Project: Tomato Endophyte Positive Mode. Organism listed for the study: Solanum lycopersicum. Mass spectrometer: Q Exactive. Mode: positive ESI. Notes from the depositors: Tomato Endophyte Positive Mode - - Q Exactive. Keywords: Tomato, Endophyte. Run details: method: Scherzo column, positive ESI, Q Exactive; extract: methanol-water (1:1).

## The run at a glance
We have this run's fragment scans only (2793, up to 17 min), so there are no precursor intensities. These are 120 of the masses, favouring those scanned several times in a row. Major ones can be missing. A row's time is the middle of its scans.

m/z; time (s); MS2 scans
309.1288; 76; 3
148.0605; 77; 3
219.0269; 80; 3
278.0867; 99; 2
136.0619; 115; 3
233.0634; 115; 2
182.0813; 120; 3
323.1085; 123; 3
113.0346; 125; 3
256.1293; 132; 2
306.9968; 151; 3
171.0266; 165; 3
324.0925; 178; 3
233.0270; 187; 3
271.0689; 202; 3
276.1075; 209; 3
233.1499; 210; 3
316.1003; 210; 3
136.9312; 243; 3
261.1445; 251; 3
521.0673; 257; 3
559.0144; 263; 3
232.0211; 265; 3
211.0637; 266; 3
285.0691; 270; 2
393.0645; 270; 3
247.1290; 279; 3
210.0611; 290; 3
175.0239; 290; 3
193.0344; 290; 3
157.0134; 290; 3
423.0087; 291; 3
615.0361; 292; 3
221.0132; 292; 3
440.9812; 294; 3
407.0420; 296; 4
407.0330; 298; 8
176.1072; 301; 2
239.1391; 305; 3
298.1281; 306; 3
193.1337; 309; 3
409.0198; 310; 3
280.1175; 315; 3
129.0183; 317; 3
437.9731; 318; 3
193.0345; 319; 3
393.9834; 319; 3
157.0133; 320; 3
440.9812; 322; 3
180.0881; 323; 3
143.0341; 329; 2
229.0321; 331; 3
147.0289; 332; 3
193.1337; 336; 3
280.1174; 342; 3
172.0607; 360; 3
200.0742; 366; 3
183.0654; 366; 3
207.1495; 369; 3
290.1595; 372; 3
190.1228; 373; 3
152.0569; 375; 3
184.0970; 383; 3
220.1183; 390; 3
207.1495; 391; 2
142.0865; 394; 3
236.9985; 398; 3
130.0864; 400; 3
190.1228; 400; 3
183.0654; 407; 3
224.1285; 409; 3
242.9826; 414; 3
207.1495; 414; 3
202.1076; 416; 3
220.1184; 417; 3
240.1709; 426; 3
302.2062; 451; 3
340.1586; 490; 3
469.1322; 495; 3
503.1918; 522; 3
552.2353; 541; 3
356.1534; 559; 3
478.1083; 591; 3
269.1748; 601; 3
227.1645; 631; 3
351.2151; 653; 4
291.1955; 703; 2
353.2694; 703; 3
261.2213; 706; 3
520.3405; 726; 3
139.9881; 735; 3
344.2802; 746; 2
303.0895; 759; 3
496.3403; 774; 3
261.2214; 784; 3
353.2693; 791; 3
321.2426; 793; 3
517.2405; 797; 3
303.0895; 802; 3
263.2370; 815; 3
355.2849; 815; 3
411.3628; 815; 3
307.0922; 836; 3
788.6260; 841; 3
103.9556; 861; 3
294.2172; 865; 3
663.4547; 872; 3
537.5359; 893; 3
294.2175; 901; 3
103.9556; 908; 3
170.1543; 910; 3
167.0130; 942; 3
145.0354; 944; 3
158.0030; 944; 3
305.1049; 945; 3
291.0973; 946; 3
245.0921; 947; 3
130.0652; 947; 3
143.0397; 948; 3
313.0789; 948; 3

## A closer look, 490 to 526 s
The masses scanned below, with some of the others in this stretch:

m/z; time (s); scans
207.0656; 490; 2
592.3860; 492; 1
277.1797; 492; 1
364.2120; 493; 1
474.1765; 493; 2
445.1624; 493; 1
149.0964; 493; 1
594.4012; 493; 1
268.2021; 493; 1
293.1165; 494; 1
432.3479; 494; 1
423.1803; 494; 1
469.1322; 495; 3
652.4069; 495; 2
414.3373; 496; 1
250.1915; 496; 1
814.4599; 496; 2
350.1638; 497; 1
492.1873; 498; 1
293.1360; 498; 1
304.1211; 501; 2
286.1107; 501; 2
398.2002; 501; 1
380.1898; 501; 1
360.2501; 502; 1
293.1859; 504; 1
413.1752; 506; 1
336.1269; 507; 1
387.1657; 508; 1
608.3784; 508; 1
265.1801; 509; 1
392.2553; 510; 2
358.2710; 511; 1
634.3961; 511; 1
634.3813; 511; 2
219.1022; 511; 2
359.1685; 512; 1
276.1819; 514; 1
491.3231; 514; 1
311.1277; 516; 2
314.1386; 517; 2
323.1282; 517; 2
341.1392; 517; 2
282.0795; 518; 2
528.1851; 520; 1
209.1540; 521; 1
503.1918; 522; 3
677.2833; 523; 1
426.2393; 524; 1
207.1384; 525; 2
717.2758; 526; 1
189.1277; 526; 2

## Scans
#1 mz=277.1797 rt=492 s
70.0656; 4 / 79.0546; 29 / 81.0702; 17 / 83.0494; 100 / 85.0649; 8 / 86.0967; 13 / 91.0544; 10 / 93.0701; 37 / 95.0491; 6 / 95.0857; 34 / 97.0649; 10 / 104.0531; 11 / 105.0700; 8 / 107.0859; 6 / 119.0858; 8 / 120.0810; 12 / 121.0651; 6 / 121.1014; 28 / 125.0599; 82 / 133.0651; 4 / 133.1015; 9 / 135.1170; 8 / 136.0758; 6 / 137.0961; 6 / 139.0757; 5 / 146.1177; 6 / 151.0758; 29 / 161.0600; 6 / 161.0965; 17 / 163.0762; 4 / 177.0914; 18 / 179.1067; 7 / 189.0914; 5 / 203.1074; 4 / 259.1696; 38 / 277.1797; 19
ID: Assigned product ions: 125.0599 C7H9O2+, 83.0494 C5H7O+. The ion is best explained as C17H25O3+.

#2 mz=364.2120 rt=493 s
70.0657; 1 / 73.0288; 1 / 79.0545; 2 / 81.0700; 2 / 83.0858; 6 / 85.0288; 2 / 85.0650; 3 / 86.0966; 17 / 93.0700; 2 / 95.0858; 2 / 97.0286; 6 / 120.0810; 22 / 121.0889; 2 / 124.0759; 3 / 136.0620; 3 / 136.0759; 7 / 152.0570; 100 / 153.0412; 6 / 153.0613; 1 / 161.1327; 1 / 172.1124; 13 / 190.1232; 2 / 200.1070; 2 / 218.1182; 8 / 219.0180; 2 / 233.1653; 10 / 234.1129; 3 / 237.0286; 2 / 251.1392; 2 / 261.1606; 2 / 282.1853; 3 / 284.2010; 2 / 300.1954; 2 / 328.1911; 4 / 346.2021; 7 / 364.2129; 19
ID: Tentative composition C20H30NO5+. Much of the strong signal is not assigned to this ion.

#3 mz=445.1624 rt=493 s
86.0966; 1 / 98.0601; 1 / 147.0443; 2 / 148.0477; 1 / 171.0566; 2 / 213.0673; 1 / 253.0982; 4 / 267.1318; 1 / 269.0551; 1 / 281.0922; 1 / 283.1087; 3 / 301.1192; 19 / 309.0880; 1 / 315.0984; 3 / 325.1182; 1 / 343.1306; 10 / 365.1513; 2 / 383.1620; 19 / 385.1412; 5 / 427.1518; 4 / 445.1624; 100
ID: Likely formula C17H30N2O8S ([M+Na]+, ion C17H30N2NaO8S+). This ion alone may not settle the call. Confidence 0.92.

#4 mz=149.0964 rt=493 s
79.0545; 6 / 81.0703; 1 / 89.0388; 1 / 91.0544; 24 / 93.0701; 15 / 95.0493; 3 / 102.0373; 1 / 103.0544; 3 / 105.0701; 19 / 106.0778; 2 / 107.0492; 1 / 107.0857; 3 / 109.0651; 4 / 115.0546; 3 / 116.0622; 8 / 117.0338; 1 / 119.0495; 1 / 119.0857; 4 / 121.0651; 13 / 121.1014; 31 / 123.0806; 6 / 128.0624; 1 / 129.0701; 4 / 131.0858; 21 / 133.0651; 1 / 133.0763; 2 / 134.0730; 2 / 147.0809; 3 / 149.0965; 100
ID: Assigned ions: 121.1014 C9H13+, 91.0544 C7H7+. Ion formula C10H13O+; adduct and structure open. Confidence 1.00.

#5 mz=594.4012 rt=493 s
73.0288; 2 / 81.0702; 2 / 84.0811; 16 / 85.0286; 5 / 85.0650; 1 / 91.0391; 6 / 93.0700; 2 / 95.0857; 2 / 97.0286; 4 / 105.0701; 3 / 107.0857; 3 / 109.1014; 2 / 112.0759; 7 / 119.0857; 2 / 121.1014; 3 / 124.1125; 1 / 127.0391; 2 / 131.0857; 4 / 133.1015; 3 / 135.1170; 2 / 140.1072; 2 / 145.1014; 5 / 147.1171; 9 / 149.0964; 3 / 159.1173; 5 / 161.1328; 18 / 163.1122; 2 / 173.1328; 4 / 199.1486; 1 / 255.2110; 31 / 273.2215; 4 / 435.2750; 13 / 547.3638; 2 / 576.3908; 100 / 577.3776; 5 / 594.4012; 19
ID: Fragments: 576.3908 C33H54NO7+, 255.2110 C19H27+, 161.1328 C12H17+. Likely formula C33H55NO8 ([M+H]+, ion C33H56NO8+). Confidence 0.97. Likely class: Steroids and steroid derivatives.
Candidates for C33H55NO8 [M+H]+, with the chance of each: CC1CNC2(OC3CC4C5CCC6CC(OC7OC(CO)C(O)C(O)C7O)CCC6(C)C5CCC4(C)C3C2C)C(O)C1 (in silico), p=0.12 | none of these, p=0.88

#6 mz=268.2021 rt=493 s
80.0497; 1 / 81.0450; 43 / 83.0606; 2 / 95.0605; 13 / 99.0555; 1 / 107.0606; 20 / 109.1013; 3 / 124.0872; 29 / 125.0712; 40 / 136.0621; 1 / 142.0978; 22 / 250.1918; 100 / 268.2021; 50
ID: Neutral losses: H2O to 250.1918. Fragment formulas: 250.1918 C14H24N3O+, 142.0978 C6H12N3O+, 125.0712 C6H9N2O+, 124.0872 C6H10N3+, 107.0606 C6H7N2+, 81.0450 C4H5N2+. Tentatively CCCCCCCC(=O)NC(CO)Cc1cnc[nH]1 (C14H25N3O2, [M+H]+). Confidence 0.64. Likely class: Fatty Acyls.
Candidates for C14H25N3O2 [M+H]+, with the chance of each: CCCCCCCC(=O)NC(CO)Cc1cnc[nH]1, p=0.64 | none of these, p=0.36

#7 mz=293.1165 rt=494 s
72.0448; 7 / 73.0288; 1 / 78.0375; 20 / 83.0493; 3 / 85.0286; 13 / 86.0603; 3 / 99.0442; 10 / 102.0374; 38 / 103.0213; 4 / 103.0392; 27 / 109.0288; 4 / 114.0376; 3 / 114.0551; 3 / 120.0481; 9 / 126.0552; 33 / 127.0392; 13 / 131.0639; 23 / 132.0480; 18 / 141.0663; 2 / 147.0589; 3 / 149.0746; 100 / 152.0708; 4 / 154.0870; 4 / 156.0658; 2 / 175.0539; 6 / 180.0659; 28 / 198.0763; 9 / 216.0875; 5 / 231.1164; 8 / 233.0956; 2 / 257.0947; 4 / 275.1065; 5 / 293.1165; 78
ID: Peaks explained: 180.0659 C9H10NO3+, 149.0746 C5H13N2OS+, 126.0552 C6H8NO2+, 102.0374 C4H8NS+. Ion formula C11H21N2O5S+; adduct and structure open. Confidence 0.91.

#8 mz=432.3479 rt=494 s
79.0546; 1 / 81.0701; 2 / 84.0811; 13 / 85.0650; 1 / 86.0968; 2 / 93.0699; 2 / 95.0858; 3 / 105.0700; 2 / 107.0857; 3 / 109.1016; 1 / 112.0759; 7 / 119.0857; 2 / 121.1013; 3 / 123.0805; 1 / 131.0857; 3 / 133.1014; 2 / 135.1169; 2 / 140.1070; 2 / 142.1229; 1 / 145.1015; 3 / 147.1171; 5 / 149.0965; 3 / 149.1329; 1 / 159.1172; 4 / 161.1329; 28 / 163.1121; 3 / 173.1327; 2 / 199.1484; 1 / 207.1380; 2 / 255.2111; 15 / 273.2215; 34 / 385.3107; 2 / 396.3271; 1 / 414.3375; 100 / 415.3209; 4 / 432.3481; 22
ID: Peaks explained: 414.3375 C27H44NO2+, 273.2215 C19H29O+, 255.2111 C19H27+, 161.1329 C12H17+, 112.0759 C6H10NO+, 84.0811 C5H10N+. Likely formula C27H45NO3 ([M+H]+, ion C27H46NO3+). Confidence 0.98. Likely class: Steroids and steroid derivatives.
Candidates for C27H45NO3 [M+H]+, with the chance of each: CC1CNC2(OC3CC4C5CCC6CC(O)CCC6(C)C5CCC4(C)C3C2C)C(O)C1, p=0.10 | none of these, p=0.90

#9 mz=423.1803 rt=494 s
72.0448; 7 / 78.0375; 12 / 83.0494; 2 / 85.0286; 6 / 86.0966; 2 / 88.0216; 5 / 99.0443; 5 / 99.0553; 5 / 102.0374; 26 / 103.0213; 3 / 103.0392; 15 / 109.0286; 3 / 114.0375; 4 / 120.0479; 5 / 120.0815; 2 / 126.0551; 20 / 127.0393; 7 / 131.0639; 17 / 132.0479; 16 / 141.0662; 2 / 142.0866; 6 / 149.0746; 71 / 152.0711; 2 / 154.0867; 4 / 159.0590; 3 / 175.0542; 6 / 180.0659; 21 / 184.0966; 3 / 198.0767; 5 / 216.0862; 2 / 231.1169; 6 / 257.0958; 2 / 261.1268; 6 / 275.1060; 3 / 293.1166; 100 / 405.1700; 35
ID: Elutes with scan 3, and the two masses fit one molecule, C17H30N2O8S, as [M+Na]+ there and [M+H]+ here. That would make the ion C17H31N2O8S+.
Candidates for C17H30N2O8S [M+H]+, with the chance of each: CC(C)(CO)C(O)C(=O)NCCC(=O)NCCSC(=O)CC(O)CCC(=O)O, p=0.11 | CC(O)(CC(=O)O)CC(=O)SCCNC(=O)CCNC(=O)C(O)C(C)(C)CO (in silico), p=0.05 | none of these, p=0.84

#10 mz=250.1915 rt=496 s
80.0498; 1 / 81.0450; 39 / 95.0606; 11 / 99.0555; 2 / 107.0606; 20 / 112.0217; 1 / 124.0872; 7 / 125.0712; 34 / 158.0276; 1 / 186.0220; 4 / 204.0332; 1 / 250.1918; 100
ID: Comes out with scan 6, and together they fit one molecule, C14H25N3O2, as [M+H]+ there and [M+H-H2O]+ here. The ion is then C14H24N3O+.

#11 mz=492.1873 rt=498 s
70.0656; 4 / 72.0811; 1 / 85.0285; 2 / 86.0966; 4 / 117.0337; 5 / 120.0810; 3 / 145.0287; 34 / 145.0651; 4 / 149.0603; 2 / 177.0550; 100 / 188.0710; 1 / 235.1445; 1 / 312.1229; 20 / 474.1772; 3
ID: Assigned product ions: 312.1229 C18H18NO4+, 177.0550 C10H9O3+, 145.0287 C9H5O2+, 117.0337 C8H5O+. Ion formula C24H30NO10+; adduct and structure open. Confidence 1.00.

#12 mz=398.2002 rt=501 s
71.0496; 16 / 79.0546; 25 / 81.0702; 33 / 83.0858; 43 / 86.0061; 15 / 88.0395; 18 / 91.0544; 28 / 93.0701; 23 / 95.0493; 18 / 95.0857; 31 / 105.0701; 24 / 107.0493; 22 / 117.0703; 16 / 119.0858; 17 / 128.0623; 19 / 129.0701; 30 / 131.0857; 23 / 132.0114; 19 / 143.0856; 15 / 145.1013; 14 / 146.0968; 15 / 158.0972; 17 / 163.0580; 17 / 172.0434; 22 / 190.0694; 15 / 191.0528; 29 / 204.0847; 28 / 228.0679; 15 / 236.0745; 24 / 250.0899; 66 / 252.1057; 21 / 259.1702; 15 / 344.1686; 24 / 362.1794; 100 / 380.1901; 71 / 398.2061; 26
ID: Fragment formulas: 380.1901 C20H30NO4S+, 362.1794 C20H28NO3S+. Tentative composition C20H32NO5S+. Confidence 0.69.

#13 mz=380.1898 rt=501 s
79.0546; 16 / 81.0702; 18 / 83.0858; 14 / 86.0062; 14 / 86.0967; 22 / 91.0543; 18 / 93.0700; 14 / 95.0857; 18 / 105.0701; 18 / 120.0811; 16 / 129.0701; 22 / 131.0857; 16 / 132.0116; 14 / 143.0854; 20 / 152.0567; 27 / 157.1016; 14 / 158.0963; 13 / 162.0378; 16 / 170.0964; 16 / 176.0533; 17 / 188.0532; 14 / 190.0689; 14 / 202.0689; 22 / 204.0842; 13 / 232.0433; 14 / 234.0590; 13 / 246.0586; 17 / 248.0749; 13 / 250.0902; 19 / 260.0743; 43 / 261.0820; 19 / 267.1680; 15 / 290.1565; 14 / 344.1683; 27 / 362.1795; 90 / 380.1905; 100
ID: Peaks explained: 362.1795 C20H28NO3S+, 344.1683 C20H26NO2S+. Ion formula C20H30NO4S+; adduct and structure open. Confidence 0.92.

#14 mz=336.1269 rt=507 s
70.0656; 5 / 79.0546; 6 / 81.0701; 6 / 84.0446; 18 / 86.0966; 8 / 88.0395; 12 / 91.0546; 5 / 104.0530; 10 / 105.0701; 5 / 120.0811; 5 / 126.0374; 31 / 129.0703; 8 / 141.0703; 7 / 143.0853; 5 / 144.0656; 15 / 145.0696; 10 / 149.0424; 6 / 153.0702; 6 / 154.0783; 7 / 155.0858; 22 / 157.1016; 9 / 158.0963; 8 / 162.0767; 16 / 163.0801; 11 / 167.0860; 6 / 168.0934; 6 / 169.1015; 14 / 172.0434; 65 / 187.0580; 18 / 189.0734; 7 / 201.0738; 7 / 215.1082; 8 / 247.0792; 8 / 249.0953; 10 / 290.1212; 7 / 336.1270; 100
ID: Neutral losses: CH2O2 to 290.1212. Peaks explained: 172.0434 C7H10NO2S+, 155.0858 C12H11+, 126.0374 C6H8NS+. Tentative composition C17H22NO4S+. Confidence 0.70.

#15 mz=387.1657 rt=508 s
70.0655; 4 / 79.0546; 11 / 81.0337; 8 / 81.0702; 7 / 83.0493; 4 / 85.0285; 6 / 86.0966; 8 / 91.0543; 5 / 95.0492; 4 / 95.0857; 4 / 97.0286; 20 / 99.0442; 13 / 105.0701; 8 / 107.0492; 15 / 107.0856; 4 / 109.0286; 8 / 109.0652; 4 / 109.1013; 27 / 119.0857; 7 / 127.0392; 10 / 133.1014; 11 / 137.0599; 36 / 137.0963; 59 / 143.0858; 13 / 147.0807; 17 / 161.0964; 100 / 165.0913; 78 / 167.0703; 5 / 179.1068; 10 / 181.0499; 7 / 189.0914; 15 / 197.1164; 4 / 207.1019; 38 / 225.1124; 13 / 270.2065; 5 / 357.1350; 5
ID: Fragments: 207.1019 C12H15O3+, 165.0913 C10H13O2+, 161.0964 C11H13O+, 137.0963 C9H13O+. Ion formula C18H27O9+; adduct and structure open. Confidence 1.00.

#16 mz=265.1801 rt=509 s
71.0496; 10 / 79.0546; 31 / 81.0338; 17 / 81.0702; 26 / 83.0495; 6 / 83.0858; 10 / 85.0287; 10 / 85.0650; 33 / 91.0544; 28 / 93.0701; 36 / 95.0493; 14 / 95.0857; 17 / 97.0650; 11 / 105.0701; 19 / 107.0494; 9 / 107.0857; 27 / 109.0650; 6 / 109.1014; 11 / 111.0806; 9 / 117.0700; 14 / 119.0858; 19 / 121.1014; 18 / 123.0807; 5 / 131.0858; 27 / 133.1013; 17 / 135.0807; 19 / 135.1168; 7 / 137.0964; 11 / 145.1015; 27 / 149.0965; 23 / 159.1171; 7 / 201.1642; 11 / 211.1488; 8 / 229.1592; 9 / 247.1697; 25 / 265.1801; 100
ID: Assigned product ions: 145.1015 C11H13+, 131.0858 C10H11+, 107.0857 C8H11+, 93.0701 C7H9+, 91.0544 C7H7+, 79.0546 C6H7+. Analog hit: 8-[3-oxo-2-[(E)-pent-2-enyl]cyclopenten-1-yl]octanoic acid | CCC=CCC1=C(CCCCCCCC(=O)O)CCC1=O | [M+H]+ | delta -28.0313 | -C2H4. That gives C16H24O3 ([M+H]+). The scaffold is a hypothesis.

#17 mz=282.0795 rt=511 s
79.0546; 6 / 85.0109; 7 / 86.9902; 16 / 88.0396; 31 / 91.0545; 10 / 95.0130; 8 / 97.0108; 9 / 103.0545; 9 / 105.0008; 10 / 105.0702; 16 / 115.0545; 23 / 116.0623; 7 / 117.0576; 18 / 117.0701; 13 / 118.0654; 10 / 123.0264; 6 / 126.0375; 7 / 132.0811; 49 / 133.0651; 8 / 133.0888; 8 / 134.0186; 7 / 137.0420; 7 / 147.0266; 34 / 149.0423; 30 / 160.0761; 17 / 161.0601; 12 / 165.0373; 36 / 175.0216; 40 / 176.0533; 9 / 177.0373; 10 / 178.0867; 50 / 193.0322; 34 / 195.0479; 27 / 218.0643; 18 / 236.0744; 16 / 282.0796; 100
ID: Peaks explained: 178.0867 C10H12NO2+, 175.0216 C10H7OS+, 165.0373 C9H9OS+, 132.0811 C9H10N+. Tentative composition C13H16NO4S+. Confidence 0.78.

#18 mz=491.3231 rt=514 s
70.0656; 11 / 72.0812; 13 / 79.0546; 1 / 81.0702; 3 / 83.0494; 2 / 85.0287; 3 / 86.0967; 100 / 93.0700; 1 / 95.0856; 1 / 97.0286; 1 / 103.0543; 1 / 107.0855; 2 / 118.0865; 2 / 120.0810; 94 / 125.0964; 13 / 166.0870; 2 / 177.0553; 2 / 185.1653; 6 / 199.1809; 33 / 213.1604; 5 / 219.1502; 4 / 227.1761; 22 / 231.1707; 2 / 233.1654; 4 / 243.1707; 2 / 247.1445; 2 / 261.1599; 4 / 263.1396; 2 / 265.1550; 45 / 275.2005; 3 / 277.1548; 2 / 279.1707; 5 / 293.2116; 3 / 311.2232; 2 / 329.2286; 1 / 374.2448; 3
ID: Fragment formulas: 265.1550 C14H21N2O3+, 227.1761 C12H23N2O2+, 199.1809 C11H23N2O+, 125.0964 C8H13O+, 120.0810 C8H10N+, 86.0967 C5H12N+. Likely formula C26H42N4O5 ([M+H]+, ion C26H43N4O5+). Confidence 0.96. Likely class: Polypeptides.
Candidates for C26H42N4O5 [M+H]+, with the chance of each: CC(C)CC(N)C(=O)NC(CC(C)C)C(=O)NC(C(=O)NC(Cc1ccccc1)C(=O)O)C(C)C, p=0.12 | CCC(C)C(NC(=O)C(N)CC(C)C)C(=O)NC(C(=O)NC(Cc1ccccc1)C(=O)O)C(C)C (in silico), p=0.03 | none of these, p=0.85

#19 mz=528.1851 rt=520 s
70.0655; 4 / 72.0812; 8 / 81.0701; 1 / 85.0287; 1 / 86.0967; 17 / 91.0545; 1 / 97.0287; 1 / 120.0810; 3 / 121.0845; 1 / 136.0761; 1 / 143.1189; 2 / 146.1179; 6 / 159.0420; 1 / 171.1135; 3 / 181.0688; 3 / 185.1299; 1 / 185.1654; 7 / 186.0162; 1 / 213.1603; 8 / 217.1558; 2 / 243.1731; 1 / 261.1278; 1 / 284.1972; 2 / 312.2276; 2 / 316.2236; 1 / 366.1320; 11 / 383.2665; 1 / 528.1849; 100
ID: Likely formula C25H31NO10 ([M+Na]+, ion C25H31NNaO10+). Confidence 0.90. Likely class: Organooxygen compounds. This ion alone may not settle the call.

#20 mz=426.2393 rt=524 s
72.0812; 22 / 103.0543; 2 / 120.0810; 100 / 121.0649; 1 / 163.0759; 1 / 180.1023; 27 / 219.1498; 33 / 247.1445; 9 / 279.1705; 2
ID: Assigned product ions: 247.1445 C14H19N2O2+, 219.1498 C13H19N2O+, 180.1023 C10H14NO2+, 120.0810 C8H10N+, 72.0812 C4H10N+. Likely formula C24H31N3O4 ([M+H]+, ion C24H32N3O4+). Confidence 0.99. Likely class: Polypeptides.
Candidates for C24H31N3O4 [M+H]+, with the chance of each: COC(=O)C(Cc1ccccc1)NC(=O)C(NC(=O)C(N)Cc1ccccc1)C(C)C (in silico), p=0.15 | none of these, p=0.85

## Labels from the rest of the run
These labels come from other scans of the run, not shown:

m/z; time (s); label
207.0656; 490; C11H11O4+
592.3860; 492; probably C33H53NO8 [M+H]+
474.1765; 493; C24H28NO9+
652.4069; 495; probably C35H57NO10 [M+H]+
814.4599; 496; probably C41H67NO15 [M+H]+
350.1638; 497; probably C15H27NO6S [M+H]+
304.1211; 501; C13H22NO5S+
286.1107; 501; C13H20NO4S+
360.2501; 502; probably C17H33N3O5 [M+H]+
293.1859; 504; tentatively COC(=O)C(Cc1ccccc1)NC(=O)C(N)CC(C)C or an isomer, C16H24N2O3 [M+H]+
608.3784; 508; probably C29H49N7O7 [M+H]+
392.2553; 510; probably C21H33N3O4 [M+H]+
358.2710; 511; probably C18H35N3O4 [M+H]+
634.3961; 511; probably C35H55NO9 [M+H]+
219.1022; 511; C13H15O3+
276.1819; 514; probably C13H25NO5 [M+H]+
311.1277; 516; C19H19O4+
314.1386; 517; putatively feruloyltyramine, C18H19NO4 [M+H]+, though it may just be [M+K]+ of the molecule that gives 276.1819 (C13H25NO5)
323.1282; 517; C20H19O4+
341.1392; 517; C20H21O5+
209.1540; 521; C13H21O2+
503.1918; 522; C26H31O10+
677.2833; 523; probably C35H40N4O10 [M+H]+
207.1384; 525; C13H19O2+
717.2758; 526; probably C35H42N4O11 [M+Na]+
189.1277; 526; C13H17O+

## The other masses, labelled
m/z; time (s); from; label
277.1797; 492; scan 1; C17H25O3+
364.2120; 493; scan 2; tentatively C20H30NO5+ (the spectrum may be mixed)
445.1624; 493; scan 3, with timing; probably [M+Na]+ of the molecule that gives 423.1803 (C17H30N2O8S)
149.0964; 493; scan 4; C10H13O+
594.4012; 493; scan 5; probably C33H55NO8 [M+H]+
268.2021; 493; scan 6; tentatively CCCCCCCC(=O)NC(CO)Cc1cnc[nH]1, C14H25N3O2 [M+H]+
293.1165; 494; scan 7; C11H21N2O5S+
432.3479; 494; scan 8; probably C27H45NO3 [M+H]+
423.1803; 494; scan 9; probably C17H30N2O8S [M+H]+
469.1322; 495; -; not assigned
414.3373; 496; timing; probably [M+H-H2O]+ of the molecule that gives 432.3479 (C27H45NO3)
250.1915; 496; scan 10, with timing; probably [M+H-H2O]+ of the molecule that gives 268.2021 (tentatively CCCCCCCC(=O)NC(CO)Cc1cnc[nH]1)
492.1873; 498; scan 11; C24H30NO10+
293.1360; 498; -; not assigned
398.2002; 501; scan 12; tentatively C20H32NO5S+
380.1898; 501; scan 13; C20H30NO4S+
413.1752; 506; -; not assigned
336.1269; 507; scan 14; tentatively C17H22NO4S+
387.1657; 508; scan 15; C18H27O9+
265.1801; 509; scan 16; probably C16H24O3 [M+H]+
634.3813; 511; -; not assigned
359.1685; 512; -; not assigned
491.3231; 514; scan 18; probably C26H42N4O5 [M+H]+
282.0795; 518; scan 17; tentatively C13H16NO4S+
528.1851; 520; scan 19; probably C25H31NO10 [M+Na]+
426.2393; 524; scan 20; probably C24H31N3O4 [M+H]+

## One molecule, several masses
- At 493 s, 2 masses probably come from one molecule, tentatively CCCCCCCC(=O)NC(CO)Cc1cnc[nH]1 (C14H25N3O2): 268.2021 [M+H]+ and 250.1915 [M+H-H2O]+.
- At 494 s, 2 masses probably come from one molecule, C27H45NO3: 432.3479 [M+H]+ and 414.3373 [M+H-H2O]+.
- At 494 s, 2 masses probably come from one molecule, C17H30N2O8S: 423.1803 [M+H]+ and 445.1624 [M+Na]+.